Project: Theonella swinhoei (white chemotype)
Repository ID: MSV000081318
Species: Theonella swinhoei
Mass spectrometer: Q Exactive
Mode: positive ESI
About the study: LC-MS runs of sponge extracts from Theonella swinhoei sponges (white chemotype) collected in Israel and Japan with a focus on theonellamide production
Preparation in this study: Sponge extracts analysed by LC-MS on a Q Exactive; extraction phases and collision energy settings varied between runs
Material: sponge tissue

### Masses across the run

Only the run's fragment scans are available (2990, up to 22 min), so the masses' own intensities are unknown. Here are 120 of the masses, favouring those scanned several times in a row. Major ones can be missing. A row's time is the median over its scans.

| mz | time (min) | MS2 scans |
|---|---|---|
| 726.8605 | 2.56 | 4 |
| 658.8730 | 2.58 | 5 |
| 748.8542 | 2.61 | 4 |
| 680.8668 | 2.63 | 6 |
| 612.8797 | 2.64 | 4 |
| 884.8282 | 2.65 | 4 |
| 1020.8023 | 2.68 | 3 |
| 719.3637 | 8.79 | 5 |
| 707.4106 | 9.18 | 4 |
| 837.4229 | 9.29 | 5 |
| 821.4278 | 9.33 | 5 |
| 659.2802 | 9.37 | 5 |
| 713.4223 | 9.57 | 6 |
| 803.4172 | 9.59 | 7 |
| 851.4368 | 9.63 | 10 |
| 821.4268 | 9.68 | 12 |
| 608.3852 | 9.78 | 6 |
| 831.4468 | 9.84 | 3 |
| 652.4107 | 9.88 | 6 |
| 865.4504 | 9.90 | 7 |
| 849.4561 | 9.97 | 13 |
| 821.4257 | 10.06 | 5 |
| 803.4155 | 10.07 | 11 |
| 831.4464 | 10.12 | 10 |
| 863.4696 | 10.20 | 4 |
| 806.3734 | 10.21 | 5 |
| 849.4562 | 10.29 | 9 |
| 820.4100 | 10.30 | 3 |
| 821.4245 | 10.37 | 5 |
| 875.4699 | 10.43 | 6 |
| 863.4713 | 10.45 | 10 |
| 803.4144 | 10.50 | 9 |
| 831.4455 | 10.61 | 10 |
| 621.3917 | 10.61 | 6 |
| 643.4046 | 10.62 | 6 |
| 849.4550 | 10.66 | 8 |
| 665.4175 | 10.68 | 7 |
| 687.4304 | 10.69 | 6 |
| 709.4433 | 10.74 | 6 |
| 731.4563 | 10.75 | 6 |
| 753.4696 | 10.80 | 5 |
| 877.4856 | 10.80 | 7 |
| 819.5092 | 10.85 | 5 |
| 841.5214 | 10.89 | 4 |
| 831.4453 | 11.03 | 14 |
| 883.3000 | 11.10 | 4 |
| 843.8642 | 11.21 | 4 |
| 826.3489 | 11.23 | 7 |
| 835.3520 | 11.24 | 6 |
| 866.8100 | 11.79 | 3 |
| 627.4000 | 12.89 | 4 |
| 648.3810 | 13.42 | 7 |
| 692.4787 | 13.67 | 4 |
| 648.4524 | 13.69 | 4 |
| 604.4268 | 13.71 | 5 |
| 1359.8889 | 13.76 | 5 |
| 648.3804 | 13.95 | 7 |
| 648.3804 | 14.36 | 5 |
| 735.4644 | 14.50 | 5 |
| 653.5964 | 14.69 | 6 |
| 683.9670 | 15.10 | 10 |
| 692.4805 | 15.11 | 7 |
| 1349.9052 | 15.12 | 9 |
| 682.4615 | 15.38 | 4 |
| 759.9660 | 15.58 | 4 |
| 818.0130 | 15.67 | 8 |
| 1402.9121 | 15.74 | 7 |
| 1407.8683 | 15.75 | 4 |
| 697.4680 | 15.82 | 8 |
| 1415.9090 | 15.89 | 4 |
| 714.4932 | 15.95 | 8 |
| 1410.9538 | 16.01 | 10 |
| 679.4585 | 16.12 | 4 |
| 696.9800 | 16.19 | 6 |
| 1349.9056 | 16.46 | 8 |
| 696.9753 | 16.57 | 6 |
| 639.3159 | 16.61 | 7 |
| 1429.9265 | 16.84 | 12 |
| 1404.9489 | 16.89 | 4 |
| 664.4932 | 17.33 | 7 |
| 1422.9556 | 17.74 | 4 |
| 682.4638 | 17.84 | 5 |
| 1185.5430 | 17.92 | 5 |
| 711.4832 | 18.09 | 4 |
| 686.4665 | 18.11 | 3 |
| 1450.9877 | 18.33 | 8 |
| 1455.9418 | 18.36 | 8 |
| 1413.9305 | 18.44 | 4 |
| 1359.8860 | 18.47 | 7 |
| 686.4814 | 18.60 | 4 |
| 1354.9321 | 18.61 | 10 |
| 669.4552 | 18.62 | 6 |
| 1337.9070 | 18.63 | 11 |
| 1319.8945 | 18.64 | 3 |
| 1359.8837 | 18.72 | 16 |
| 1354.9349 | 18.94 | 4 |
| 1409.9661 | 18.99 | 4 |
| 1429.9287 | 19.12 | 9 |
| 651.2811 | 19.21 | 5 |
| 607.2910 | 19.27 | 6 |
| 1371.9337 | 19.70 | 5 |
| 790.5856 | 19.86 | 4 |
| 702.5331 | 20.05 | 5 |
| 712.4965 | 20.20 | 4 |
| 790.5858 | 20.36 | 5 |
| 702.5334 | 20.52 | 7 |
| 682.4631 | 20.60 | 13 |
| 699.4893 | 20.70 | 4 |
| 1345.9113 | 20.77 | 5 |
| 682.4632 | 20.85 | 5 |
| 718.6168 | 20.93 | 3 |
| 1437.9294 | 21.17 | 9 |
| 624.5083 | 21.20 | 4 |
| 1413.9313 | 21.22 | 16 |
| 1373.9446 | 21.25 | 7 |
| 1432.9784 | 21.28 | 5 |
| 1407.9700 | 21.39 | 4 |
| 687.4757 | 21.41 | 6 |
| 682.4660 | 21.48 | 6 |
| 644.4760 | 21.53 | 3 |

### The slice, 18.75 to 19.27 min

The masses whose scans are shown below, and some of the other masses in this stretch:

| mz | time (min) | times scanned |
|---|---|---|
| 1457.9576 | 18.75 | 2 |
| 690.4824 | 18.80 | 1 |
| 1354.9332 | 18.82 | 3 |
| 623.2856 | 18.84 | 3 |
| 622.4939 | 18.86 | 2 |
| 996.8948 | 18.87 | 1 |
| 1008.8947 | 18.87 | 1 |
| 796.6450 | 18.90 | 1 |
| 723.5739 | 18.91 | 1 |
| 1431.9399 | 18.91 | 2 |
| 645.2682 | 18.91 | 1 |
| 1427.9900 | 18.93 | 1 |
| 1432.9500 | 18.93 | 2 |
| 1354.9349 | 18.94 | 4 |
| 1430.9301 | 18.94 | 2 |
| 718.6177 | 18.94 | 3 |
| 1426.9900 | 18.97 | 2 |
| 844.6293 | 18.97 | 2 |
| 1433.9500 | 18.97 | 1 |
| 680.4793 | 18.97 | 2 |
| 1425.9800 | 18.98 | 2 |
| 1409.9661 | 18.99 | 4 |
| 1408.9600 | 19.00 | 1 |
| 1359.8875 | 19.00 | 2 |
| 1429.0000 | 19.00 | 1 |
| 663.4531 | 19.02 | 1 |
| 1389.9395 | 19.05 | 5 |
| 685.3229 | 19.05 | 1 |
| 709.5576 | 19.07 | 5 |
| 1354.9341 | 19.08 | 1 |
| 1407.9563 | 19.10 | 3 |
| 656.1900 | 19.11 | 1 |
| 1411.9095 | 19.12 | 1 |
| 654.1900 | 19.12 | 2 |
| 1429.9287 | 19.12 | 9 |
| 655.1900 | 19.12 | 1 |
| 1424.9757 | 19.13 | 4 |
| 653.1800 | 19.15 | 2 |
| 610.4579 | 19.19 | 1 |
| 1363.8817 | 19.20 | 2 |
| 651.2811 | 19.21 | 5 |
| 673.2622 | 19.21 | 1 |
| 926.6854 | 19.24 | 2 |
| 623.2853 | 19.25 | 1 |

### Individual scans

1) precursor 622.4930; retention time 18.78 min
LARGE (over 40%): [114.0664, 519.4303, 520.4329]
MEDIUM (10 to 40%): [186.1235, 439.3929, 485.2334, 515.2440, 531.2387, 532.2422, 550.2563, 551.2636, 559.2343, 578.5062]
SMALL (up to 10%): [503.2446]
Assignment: Precursor loses CO2 to 578.5062. Low-mass fragments fit 114.0664 C4H8N3O+.

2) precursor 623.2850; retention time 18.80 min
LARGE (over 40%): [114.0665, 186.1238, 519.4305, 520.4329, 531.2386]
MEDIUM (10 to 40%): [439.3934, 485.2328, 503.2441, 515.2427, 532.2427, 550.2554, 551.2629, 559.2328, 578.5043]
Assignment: Low-mass fragments fit 114.0665 C4H8N3O+.

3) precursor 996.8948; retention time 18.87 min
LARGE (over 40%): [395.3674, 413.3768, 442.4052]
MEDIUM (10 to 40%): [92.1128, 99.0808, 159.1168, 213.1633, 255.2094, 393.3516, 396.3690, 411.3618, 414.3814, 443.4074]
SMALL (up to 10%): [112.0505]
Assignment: Ion formula probably C64H118NO6+.

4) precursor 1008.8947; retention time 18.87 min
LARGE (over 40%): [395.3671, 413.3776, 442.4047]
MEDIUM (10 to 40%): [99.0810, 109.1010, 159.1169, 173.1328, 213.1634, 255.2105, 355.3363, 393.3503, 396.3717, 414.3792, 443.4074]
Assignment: Ion formula probably C65H118NO6+.

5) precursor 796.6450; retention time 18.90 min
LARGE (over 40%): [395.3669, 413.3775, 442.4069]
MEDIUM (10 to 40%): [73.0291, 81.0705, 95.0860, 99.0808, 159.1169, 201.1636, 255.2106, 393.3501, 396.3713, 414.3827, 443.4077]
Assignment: Ion formula probably C50H86NO6+.

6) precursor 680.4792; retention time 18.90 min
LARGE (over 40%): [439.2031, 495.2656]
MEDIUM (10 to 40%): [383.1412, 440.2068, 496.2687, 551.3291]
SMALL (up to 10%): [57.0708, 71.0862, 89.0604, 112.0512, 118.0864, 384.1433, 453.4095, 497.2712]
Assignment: Ion formula probably C42H67NO4P+. This ion alone may not settle the call. (p = 0.67).
Annotated peaks: m/z 551.3291 C34H48O4P+ (C8H19N lost) | m/z 495.2656 C30H40O4P+ (C12H27N lost) | m/z 453.4095 C32H53O+ | m/z 439.2031 C26H32O4P+ | m/z 383.1412 C22H24O4P+ | m/z 71.0862 C5H11+ | m/z 57.0708 C4H9+

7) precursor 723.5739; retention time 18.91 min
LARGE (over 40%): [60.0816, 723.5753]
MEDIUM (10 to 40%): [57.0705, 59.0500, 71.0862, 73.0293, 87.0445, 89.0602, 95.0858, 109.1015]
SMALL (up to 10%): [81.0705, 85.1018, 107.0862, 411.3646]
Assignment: Likely formula C41H80O8 ([M+Na]+, ion C41H80NaO8+). This ion alone may not settle the call. (p = 0.77).
Annotated peaks: m/z 723.5753 C41H80NaO8+ precursor | m/z 109.1015 C8H13+ | m/z 107.0862 C8H11+ | m/z 95.0858 C7H11+ | m/z 87.0445 C4H7O2+ | m/z 85.1018 C6H13+ | m/z 81.0705 C6H9+ | m/z 73.0293 C3H5O2+ | m/z 71.0862 C5H11+ | m/z 59.0500 C3H7O+ | m/z 57.0705 C4H9+

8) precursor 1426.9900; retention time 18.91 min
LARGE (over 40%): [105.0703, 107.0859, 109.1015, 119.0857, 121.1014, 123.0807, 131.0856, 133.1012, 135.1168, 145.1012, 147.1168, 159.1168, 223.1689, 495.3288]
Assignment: Low-mass fragments fit 159.1168 C12H15+, 147.1168 C11H15+, 145.1012 C11H13+, 135.1168 C10H15+, 133.1012 C10H13+, 131.0856 C10H11+, 121.1014 C9H13+, 119.0857 C9H11+, 109.1015 C8H13+, 107.0859 C8H11+, 105.0703 C8H9+.

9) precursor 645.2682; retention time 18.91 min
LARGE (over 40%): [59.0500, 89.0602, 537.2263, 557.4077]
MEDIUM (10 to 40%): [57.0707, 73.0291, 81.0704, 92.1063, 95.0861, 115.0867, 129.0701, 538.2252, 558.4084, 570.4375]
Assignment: Low-mass fragments fit 129.0701 C10H9+, 115.0867 C5H11N2O+, 95.0861 C7H11+, 89.0602 C4H9O2+, 81.0704 C6H9+, 73.0291 C3H5O2+, 59.0500 C3H7O+, 57.0707 C4H9+. Possible markers: 89.0602 (polyethylene glycol unit).

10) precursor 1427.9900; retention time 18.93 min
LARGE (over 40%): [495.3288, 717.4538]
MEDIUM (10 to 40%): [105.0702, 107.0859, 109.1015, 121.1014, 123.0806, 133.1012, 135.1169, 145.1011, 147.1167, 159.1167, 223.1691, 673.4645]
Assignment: Low-mass fragments fit 147.1167 C11H15+, 145.1011 C11H13+, 135.1169 C10H15+, 133.1012 C10H13+, 121.1014 C9H13+, 109.1015 C8H13+, 107.0859 C8H11+, 105.0702 C8H9+.

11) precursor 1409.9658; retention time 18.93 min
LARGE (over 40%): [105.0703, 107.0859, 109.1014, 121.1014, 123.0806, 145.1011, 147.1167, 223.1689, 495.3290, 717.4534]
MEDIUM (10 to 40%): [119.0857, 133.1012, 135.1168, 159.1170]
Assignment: Low-mass fragments fit 159.1170 C12H15+, 145.1011 C11H13+, 135.1168 C10H15+, 133.1012 C10H13+, 121.1014 C9H13+, 119.0857 C9H11+, 109.1014 C8H13+, 107.0859 C8H11+, 105.0703 C8H9+.

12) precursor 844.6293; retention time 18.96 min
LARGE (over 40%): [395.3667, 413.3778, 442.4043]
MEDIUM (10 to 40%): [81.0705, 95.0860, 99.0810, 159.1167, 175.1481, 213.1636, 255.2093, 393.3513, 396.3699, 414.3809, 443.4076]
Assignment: Low-mass fragments fit 99.0810 C6H11O+, 95.0860 C7H11+, 81.0705 C6H9+.

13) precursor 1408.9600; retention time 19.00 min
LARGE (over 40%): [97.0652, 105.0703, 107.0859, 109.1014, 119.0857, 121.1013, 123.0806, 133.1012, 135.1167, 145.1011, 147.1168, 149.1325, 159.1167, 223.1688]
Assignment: Ion formula probably C78H136NO20+. What was isolated is the M+2 isotope of that ion. (p = 0.72)

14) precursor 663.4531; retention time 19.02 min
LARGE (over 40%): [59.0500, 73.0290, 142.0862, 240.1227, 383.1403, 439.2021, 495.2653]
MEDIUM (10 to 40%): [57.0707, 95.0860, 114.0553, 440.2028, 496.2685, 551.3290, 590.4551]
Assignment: Ion formula probably C42H64O4P+.

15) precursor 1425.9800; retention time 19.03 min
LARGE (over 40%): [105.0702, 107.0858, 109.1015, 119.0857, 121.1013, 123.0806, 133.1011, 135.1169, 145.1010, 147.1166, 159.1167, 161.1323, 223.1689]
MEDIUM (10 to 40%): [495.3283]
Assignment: Low-mass fragments fit 145.1010 C11H13+, 135.1169 C10H15+, 133.1011 C10H13+, 121.1013 C9H13+, 119.0857 C9H11+, 109.1015 C8H13+, 107.0858 C8H11+, 105.0702 C8H9+.

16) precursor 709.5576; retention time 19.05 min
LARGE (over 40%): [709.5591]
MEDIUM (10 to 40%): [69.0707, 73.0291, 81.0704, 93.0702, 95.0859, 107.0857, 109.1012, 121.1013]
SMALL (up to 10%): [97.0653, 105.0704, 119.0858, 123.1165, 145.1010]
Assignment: Likely formula C40H78O8 ([M+Na]+, ion C40H78NaO8+). This ion alone may not settle the call. (p = 0.77).
Annotated peaks: m/z 709.5591 C40H78NaO8+ precursor | m/z 145.1010 C11H13+ | m/z 123.1165 C9H15+ | m/z 121.1013 C9H13+ | m/z 119.0858 C9H11+ | m/z 109.1012 C8H13+ | m/z 107.0857 C8H11+ | m/z 105.0704 C8H9+ | m/z 97.0653 C6H9O+ | m/z 95.0859 C7H11+ | m/z 93.0702 C7H9+ | m/z 81.0704 C6H9+ | m/z 73.0291 C3H5O2+ | m/z 69.0707 C5H9+

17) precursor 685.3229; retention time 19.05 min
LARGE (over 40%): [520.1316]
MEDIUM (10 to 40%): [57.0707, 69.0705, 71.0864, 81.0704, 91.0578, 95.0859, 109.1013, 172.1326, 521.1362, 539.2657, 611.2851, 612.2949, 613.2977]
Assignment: Precursor loses C6H10O4 to 539.2657. Low-mass fragments fit 109.1013 C8H13+, 95.0859 C7H11+, 81.0704 C6H9+, 71.0864 C5H11+, 69.0705 C5H9+, 57.0707 C4H9+.

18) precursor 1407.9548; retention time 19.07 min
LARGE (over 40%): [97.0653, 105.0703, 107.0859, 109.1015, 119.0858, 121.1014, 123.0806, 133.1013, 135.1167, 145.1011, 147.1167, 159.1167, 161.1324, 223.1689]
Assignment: Ion formula probably C78H135O21+. This ion alone may not settle the call. (p = 0.66).
Annotated peaks: m/z 161.1324 C12H17+ | m/z 159.1167 C12H15+ | m/z 147.1167 C11H15+ | m/z 145.1011 C11H13+ | m/z 135.1167 C10H15+ | m/z 133.1013 C10H13+ | m/z 123.0806 C8H11O+ | m/z 121.1014 C9H13+ | m/z 119.0858 C9H11+ | m/z 109.1015 C8H13+ | m/z 107.0859 C8H11+ | m/z 105.0703 C8H9+ | m/z 97.0653 C6H9O+

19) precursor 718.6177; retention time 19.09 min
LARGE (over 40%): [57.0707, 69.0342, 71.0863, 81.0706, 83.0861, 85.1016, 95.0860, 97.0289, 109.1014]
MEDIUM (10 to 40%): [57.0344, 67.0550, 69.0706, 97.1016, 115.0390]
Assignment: Comes out with scan 7, and the two masses fit one molecule, C41H80O8, as [M+Na]+ there and [M+NH4]+ here. So this ion is probably C41H84NO8+.
Annotated peaks: m/z 115.0390 C5H7O3+ | m/z 109.1014 C8H13+ | m/z 97.1016 C7H13+ | m/z 97.0289 C5H5O2+ | m/z 95.0860 C7H11+ | m/z 85.1016 C6H13+ | m/z 83.0861 C6H11+ | m/z 81.0706 C6H9+ | m/z 71.0863 C5H11+ | m/z 69.0706 C5H9+ | m/z 69.0342 C4H5O+ | m/z 67.0550 C5H7+ | m/z 57.0707 C4H9+ | m/z 57.0344 C3H5O+

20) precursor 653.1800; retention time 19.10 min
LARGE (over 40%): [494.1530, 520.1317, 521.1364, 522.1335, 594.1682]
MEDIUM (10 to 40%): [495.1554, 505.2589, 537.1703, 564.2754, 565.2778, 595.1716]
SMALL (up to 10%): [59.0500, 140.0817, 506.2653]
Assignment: Low-mass fragments fit 140.0817 C6H10N3O+, 59.0500 C3H7O+.

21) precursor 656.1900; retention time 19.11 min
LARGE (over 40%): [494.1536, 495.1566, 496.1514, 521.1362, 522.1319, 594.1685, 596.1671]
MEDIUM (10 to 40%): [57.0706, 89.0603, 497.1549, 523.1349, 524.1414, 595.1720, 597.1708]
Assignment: Low-mass fragments fit 89.0603 C4H9O2+, 57.0706 C4H9+. Possible markers: 89.0603 (polyethylene glycol unit).

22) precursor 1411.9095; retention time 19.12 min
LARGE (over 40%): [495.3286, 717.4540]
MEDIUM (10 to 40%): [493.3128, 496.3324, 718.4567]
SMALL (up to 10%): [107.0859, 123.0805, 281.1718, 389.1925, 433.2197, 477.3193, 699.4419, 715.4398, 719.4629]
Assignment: Low-mass fragments fit 107.0859 C8H11+.

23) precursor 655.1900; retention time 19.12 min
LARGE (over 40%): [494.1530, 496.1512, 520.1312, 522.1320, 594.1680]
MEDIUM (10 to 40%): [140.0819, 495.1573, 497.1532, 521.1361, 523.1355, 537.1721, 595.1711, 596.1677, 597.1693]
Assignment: Low-mass fragments fit 140.0819 C6H10N3O+.

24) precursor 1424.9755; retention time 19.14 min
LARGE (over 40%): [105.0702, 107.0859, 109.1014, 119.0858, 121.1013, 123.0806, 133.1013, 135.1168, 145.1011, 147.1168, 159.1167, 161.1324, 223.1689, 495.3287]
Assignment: Ion formula probably C78H138NO21+. (p = 0.55).
Annotated peaks: m/z 495.3287 C35H43O2+ | m/z 161.1324 C12H17+ | m/z 159.1167 C12H15+ | m/z 147.1168 C11H15+ | m/z 145.1011 C11H13+ | m/z 135.1168 C10H15+ | m/z 133.1013 C10H13+ | m/z 123.0806 C8H11O+ | m/z 121.1013 C9H13+ | m/z 119.0858 C9H11+ | m/z 109.1014 C8H13+ | m/z 107.0859 C8H11+ | m/z 105.0702 C8H9+

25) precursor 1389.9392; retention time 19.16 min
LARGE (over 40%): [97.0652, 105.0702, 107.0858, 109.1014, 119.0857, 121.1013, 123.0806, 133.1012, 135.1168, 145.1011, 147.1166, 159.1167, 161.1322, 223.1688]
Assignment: Ion formula probably C78H133O20+. (p = 0.81).
Annotated peaks: m/z 161.1322 C12H17+ | m/z 159.1167 C12H15+ | m/z 147.1166 C11H15+ | m/z 145.1011 C11H13+ | m/z 135.1168 C10H15+ | m/z 133.1012 C10H13+ | m/z 123.0806 C8H11O+ | m/z 121.1013 C9H13+ | m/z 119.0857 C9H11+ | m/z 109.1014 C8H13+ | m/z 107.0858 C8H11+ | m/z 105.0702 C8H9+ | m/z 97.0652 C6H9O+

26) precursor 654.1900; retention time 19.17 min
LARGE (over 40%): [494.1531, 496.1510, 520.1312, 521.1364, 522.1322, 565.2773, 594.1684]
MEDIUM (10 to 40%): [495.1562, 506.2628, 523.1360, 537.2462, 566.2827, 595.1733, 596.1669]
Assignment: Not annotated.

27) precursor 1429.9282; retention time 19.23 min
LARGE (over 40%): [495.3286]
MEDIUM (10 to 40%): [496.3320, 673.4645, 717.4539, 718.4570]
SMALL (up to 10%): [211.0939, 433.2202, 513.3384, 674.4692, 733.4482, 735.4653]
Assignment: Ion formula probably C78H134NaO21+.

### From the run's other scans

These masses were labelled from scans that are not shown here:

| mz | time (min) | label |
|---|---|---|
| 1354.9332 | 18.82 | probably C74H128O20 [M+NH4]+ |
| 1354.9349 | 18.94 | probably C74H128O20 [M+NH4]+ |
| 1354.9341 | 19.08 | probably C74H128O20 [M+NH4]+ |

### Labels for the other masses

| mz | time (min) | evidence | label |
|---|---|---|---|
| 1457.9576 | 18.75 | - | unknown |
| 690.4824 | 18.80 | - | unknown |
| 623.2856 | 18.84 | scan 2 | unknown |
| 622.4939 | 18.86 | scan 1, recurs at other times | unknown (perhaps background, or a peak's tail) |
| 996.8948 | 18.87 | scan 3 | tentatively C64H118NO6+ |
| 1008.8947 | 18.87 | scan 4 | tentatively C65H118NO6+ |
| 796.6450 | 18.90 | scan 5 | tentatively C50H86NO6+ |
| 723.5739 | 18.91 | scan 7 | probably C41H80O8 [M+Na]+ |
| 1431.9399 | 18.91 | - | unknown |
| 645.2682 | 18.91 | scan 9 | unknown |
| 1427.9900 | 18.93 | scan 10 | unknown |
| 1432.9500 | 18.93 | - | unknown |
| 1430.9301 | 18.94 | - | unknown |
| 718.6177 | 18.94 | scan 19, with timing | probably [M+NH4]+ of the molecule that gives 723.5739 (C41H80O8) |
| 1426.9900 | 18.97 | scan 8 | unknown |
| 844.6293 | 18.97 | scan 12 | unknown |
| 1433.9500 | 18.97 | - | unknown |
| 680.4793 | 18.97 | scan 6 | tentatively C42H67NO4P+ |
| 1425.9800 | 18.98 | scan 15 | unknown |
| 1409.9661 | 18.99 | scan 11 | unknown |
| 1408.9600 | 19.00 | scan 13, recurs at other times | perhaps an isotope peak of C78H136NO20+ (perhaps background, or a peak's tail) |
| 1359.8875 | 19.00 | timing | probably [M+Na]+ of the molecule that gives 1354.9341 (C74H128O20) |
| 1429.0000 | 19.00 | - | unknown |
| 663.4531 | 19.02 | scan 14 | tentatively C42H64O4P+ |
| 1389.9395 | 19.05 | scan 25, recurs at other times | tentatively C78H133O20+ (perhaps background, or a peak's tail) |
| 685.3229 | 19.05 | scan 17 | unknown |
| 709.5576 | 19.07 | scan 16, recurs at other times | probably C40H78O8 [M+Na]+ (perhaps background, or a peak's tail) |
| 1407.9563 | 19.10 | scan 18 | tentatively C78H135O21+ |
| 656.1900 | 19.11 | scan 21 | unknown |
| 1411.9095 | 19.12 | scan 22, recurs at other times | unknown (perhaps background, or a peak's tail) |
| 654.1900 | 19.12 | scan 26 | unknown |
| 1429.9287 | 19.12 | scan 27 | tentatively C78H134NaO21+ |
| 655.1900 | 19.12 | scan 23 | unknown |
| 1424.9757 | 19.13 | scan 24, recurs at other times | tentatively C78H138NO21+ (perhaps background, or a peak's tail) |
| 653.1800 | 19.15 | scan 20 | unknown |
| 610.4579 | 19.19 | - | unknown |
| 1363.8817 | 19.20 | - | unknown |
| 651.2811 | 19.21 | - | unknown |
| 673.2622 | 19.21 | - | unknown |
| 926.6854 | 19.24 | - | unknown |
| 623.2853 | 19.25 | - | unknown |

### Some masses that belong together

- At 18.91 min, 2 masses probably come from one molecule, C41H80O8: 723.5739 [M+Na]+ and 718.6177 [M+NH4]+.
- At 19.08 min, 2 masses probably come from one molecule, C74H128O20: 1354.9341 [M+NH4]+ and 1359.8875 [M+Na]+.